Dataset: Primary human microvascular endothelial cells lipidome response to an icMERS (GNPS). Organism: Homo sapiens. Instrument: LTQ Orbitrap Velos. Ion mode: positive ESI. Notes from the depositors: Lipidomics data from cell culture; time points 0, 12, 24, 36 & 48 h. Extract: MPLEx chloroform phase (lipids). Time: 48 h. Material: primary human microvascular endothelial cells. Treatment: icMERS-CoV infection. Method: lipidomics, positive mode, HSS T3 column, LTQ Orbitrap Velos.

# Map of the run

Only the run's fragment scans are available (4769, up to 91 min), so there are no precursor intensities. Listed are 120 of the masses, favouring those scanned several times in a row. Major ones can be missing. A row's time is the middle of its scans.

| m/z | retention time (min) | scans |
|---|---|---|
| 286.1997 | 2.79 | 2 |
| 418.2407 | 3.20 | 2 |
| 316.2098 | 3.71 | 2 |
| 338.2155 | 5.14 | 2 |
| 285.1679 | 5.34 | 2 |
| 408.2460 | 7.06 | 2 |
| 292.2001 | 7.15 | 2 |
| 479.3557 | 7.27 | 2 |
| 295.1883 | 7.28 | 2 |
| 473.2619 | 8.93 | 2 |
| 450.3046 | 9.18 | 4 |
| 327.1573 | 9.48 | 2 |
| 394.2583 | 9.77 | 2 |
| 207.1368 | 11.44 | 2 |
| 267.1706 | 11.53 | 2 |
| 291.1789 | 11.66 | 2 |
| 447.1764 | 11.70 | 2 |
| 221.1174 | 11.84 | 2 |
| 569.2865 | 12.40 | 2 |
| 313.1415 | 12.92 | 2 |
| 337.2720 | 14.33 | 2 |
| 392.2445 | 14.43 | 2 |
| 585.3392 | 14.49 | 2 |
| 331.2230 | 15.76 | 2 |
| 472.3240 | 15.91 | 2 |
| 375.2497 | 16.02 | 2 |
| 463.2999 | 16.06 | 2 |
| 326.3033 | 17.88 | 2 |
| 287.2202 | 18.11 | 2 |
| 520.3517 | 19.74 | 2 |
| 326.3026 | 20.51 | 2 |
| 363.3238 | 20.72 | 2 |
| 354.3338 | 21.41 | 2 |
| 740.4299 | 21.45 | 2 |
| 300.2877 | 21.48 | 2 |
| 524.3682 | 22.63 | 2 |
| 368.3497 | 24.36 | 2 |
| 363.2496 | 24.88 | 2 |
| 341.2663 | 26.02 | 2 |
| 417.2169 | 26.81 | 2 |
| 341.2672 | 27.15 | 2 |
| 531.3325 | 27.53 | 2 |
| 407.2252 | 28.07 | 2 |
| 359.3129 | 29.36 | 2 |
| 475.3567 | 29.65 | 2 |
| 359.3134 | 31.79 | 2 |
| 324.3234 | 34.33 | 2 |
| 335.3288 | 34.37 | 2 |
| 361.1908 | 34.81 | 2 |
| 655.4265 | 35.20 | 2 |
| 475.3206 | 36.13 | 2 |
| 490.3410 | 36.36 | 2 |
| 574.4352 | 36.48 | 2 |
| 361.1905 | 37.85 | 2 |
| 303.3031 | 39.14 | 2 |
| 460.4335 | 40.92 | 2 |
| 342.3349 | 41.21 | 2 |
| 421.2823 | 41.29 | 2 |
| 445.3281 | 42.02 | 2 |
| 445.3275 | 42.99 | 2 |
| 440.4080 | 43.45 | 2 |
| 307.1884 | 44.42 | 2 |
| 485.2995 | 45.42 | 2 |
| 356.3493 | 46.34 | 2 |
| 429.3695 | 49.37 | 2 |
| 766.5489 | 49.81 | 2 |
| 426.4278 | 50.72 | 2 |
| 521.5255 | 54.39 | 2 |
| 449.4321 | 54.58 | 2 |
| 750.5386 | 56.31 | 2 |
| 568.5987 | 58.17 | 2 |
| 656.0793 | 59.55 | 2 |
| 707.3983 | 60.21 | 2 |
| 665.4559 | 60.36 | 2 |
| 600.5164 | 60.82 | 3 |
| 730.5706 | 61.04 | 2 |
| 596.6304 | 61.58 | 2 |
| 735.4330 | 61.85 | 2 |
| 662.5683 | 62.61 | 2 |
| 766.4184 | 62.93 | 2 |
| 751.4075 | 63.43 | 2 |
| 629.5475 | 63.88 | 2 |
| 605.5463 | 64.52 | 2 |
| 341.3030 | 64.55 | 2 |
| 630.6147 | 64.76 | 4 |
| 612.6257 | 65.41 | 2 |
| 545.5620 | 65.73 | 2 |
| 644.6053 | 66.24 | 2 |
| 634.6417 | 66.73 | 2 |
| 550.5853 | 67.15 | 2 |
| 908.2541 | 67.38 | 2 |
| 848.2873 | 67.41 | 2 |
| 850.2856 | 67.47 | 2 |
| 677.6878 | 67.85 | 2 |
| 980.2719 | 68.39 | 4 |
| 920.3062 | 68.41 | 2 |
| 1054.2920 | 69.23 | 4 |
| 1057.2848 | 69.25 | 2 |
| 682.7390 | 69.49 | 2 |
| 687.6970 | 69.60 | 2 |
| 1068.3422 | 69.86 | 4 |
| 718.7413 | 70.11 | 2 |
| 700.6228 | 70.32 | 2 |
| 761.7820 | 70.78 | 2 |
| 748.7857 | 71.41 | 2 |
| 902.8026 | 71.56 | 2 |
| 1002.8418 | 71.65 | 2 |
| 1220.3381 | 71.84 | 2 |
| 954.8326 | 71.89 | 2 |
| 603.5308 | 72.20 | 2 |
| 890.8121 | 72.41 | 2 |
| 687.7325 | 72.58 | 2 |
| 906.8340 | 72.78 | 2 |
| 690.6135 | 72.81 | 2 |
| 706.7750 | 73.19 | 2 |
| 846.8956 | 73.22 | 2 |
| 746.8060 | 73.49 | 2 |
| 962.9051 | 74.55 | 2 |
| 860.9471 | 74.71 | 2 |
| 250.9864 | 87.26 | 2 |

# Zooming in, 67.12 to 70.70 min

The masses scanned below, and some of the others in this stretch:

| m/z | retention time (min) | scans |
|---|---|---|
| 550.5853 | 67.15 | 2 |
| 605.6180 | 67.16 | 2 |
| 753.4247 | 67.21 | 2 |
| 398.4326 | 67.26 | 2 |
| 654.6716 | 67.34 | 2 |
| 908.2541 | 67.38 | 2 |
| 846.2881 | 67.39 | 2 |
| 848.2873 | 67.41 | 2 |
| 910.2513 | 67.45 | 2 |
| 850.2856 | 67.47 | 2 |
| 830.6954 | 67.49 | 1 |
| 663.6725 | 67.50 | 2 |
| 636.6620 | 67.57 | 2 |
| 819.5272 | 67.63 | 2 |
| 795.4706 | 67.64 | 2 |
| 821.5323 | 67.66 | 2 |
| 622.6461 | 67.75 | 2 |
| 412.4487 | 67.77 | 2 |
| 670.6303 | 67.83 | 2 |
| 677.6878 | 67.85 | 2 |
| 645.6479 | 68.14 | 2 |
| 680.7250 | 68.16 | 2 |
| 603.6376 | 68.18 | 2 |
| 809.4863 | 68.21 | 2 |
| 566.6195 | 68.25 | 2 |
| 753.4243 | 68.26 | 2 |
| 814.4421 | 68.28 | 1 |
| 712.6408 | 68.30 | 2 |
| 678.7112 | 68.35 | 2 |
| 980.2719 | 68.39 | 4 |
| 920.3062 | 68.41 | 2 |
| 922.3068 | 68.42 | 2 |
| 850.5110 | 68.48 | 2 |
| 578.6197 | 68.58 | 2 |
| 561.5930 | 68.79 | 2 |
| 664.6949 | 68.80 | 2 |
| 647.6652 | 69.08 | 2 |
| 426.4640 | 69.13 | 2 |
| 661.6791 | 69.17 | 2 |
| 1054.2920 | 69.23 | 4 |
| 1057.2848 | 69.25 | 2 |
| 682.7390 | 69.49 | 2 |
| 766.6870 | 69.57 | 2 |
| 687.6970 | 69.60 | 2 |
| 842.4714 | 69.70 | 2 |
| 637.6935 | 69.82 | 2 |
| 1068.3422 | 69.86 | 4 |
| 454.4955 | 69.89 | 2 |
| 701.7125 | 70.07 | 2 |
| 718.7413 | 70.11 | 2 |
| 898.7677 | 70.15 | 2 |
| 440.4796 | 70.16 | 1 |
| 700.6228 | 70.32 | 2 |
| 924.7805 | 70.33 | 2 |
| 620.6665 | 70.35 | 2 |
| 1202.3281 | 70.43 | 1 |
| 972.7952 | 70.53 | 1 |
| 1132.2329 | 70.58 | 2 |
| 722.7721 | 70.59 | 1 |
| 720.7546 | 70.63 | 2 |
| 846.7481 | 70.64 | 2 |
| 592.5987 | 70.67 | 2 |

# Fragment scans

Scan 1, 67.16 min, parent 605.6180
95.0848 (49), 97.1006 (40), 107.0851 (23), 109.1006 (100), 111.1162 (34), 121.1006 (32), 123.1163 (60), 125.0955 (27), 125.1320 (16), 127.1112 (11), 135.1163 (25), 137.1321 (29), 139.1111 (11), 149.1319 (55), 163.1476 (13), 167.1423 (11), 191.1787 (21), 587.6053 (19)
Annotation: C41H81O2+; most likely C41H80O2 as [M+H]+. No structure assigned.

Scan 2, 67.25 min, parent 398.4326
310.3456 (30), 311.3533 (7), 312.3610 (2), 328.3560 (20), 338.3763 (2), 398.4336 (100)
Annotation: Assigned product ions: 328.3560 C21H46NO+, 312.3610 C21H46N+, 310.3456 C21H44N+. The ion is C26H56NO+.

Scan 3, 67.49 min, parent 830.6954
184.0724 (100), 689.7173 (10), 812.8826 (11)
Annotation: Lipid: PC O-40:1 (C48H96NO7P, [M+H]+).

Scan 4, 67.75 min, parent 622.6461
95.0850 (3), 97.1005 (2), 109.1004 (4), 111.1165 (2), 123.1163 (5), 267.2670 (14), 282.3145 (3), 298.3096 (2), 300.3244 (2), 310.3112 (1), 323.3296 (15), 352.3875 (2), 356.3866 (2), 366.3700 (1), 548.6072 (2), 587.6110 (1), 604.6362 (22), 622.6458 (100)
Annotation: Fragment formulas: 604.6362 C41H82NO+, 323.3296 C22H43O+, 267.2670 C18H35O+. C41H84NO2+; most likely C41H83NO2 as [M+H]+. No structure assigned.

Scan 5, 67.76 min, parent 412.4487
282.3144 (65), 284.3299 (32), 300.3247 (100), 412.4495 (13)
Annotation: C27H58NO+; most likely C27H58NO as [M]+. No structure assigned. Likely class: Organonitrogen compounds.

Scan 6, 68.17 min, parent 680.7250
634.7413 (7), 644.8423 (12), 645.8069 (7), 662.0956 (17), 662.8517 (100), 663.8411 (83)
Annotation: Reads as inorganic or metal-containing ion.

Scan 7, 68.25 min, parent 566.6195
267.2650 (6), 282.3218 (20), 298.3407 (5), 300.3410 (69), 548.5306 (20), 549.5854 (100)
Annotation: Best ion formula, uncertain: C38H80NO+. This scan alone may not settle the call.

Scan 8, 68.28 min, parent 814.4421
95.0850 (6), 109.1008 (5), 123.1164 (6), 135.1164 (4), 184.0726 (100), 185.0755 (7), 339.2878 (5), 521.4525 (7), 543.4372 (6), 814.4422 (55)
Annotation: By mass alone: 123.1164 C9H15+, 95.0850 C7H11+. No formula scored well. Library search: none.

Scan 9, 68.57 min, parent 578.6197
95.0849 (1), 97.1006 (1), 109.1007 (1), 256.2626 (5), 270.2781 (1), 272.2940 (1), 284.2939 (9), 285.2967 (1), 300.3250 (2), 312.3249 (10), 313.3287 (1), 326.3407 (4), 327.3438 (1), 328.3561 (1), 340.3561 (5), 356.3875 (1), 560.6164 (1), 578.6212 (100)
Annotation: Assigned product ions: 340.3561 C22H46NO+, 326.3407 C21H44NO+, 312.3249 C20H42NO+, 300.3250 C19H42NO+, 284.2939 C18H38NO+, 256.2626 C16H34NO+. C39H80NO+; most likely C39H79NO as [M+H]+. No structure assigned.
Candidates for C39H79NO [M+H]+, with the chance of each:
0.09 nonatriacontanamide, CCCCCCCCCCCCCCCCCCCCCCCCCCCCCCCCCCCCCCC(N)=O
0.06 N-octadecylhenicosanamide, CCCCCCCCCCCCCCCCCCCCC(=O)NCCCCCCCCCCCCCCCCCC
0.04 CCCCCCCCCCCCCCCCCCCCCC(=O)NCCCCCCCCCCCCCCCCC (in silico)
0.04 CCCCCCCCCCCCCCCCCCCNC(=O)CCCCCCCCCCCCCCCCCCC (in silico)
0.77 other

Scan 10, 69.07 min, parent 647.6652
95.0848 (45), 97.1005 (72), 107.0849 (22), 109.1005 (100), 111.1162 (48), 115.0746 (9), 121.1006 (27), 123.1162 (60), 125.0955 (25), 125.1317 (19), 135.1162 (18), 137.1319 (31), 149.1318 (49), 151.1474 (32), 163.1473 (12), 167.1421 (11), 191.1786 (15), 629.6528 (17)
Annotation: C44H87O2+; most likely C44H86O2 as [M+H]+. No structure assigned.

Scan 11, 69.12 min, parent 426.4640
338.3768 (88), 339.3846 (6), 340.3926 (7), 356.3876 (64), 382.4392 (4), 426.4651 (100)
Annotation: Assigned product ions: 382.4392 C26H56N+, 356.3876 C23H50NO+, 340.3926 C23H50N+, 338.3768 C23H48N+. The ion is C28H60NO+. Likely class: Organonitrogen compounds.

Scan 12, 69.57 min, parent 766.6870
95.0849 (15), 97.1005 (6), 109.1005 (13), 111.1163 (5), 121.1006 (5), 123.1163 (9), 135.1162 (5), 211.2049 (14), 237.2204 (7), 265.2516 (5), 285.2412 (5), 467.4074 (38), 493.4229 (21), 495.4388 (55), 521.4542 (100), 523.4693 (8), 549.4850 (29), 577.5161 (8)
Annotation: Fragment formulas: 521.4542 C33H61O4+, 495.4388 C31H59O4+. [M+NH4]+ of TG 44:1, C47H88O6 (rule-based lipid annotation).

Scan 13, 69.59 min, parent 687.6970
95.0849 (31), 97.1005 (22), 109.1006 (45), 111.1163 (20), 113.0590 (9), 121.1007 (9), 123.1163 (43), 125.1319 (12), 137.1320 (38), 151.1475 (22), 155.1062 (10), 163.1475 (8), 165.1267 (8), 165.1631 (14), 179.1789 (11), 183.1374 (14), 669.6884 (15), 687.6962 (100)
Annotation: Assigned product ions: 137.1320 C10H17+, 123.1163 C9H15+, 109.1006 C8H13+. Formula only (level 4): C47H90O2, [M+H]+.

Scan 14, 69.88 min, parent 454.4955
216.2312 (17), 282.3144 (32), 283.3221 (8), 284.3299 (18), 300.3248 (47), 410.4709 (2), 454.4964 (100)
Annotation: Assigned product ions: 300.3248 C19H42NO+, 282.3144 C19H40N+. C30H64NO+; most likely C30H64NO as [M]+. No structure assigned.

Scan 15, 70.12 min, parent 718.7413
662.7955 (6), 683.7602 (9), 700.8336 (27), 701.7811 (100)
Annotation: Best ion formula, uncertain: C48H96NO2+. This scan alone may not settle the call. Some main peaks are unassigned, so the spectrum may be mixed.

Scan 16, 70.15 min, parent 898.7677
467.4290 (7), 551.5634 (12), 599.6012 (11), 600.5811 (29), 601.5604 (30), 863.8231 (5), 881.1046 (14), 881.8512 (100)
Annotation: Best ion formula, uncertain: C57H102NO6+. What was isolated is the M+2 isotope of that ion.

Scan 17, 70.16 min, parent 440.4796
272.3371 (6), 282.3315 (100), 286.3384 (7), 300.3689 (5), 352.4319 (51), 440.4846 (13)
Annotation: The ion is C29H62NO+. This scan alone may not settle the call. Some main peaks are unassigned, so the spectrum may be mixed.

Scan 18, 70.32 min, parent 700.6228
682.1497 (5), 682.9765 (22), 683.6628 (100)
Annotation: Best ion formula, uncertain: C42H86NO4S+. This ion alone may not settle the call. Some main peaks are unassigned, so the spectrum may be mixed.

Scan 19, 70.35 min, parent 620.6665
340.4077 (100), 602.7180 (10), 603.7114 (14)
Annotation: Best ion formula, uncertain: C42H86NO+. This scan alone may not settle the call.

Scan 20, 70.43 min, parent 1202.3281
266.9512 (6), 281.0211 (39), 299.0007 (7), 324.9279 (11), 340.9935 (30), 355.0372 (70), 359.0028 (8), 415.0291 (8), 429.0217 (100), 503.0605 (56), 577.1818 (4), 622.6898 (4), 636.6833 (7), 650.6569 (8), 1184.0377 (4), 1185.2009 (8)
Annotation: Reads as siloxane background ion. This scan alone may not settle the call.

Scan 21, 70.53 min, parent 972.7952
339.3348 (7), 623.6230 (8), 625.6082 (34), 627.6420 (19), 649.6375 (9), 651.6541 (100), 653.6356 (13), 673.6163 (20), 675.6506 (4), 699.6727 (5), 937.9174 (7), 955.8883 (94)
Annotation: Best ion formula, uncertain: C63H106NO6+.

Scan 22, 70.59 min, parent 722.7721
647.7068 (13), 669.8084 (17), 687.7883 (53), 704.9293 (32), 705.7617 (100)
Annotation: Best ion formula, uncertain: C48H100NO2+. This scan alone may not settle the call. Some main peaks are unassigned, so the spectrum may be mixed.

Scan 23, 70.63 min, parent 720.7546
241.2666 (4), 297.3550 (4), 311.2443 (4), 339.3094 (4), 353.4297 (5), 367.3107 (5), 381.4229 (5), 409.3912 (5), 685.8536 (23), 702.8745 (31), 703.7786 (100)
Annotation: Best ion formula, uncertain: C48H98NO2+. This scan alone may not settle the call. Some main peaks are unassigned, so the spectrum may be mixed.

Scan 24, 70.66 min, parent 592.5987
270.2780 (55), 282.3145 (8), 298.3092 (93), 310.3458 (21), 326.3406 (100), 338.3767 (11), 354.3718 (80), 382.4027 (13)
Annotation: Best ion formula, uncertain: C39H78NO2+.

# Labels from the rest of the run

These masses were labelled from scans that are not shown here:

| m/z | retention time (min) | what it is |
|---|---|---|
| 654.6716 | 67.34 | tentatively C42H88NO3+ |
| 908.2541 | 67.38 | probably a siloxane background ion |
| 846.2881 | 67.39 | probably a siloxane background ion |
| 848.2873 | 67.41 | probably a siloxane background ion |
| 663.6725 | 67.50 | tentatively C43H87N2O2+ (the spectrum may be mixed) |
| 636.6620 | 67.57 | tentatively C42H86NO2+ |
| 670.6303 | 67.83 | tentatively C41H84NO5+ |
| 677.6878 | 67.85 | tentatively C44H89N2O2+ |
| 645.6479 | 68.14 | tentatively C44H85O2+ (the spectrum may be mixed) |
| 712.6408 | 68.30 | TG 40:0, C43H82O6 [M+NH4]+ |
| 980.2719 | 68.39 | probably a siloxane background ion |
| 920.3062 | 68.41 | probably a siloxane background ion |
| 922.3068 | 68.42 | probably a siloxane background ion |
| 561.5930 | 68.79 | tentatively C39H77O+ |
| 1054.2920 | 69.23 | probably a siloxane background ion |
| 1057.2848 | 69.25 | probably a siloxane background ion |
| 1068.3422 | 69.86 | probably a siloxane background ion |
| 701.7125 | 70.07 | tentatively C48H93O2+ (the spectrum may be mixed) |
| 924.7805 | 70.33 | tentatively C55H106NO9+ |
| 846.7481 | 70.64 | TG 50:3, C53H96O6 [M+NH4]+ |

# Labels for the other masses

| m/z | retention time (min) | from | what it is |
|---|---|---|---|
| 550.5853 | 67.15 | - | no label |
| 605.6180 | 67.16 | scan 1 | probably C41H80O2 [M+H]+ |
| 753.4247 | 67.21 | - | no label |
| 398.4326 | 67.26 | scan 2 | C26H56NO+ |
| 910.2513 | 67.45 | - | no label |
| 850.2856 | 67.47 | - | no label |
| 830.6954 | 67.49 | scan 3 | PC O-40:1, C48H96NO7P [M+H]+ |
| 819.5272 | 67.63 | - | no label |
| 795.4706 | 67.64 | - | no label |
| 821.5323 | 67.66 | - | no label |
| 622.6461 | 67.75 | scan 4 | probably C41H83NO2 [M+H]+ |
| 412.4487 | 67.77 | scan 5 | probably C27H58NO [M]+ |
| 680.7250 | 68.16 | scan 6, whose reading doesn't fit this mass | no label |
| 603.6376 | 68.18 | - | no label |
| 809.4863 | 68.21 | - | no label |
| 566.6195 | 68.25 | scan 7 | tentatively C38H80NO+ |
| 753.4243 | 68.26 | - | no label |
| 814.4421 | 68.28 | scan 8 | no label |
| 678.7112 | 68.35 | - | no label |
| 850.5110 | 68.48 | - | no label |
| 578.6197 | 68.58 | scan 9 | probably C39H79NO [M+H]+ |
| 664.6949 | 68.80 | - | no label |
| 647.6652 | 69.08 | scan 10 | probably C44H86O2 [M+H]+ |
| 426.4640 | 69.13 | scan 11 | C28H60NO+ |
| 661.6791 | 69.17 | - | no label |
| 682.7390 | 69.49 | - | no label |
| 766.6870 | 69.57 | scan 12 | TG 44:1, C47H88O6 [M+NH4]+ |
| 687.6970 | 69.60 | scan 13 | probably C47H90O2 [M+H]+ |
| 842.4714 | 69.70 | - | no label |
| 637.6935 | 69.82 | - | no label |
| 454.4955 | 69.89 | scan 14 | probably C30H64NO [M]+ |
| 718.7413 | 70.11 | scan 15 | tentatively C48H96NO2+ (the spectrum may be mixed) |
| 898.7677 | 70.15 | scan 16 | perhaps an isotope peak of C57H102NO6+ |
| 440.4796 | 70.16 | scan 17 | probably C29H62NO+ (the spectrum may be mixed) |
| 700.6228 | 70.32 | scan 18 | tentatively C42H86NO4S+ (the spectrum may be mixed) |
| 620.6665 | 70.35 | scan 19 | tentatively C42H86NO+ |
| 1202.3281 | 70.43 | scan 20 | probably a siloxane background ion |
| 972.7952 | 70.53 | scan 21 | tentatively C63H106NO6+ |
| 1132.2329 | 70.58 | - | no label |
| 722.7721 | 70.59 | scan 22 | tentatively C48H100NO2+ (the spectrum may be mixed) |
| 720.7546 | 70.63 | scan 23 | tentatively C48H98NO2+ (the spectrum may be mixed) |
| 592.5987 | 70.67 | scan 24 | tentatively C39H78NO2+ |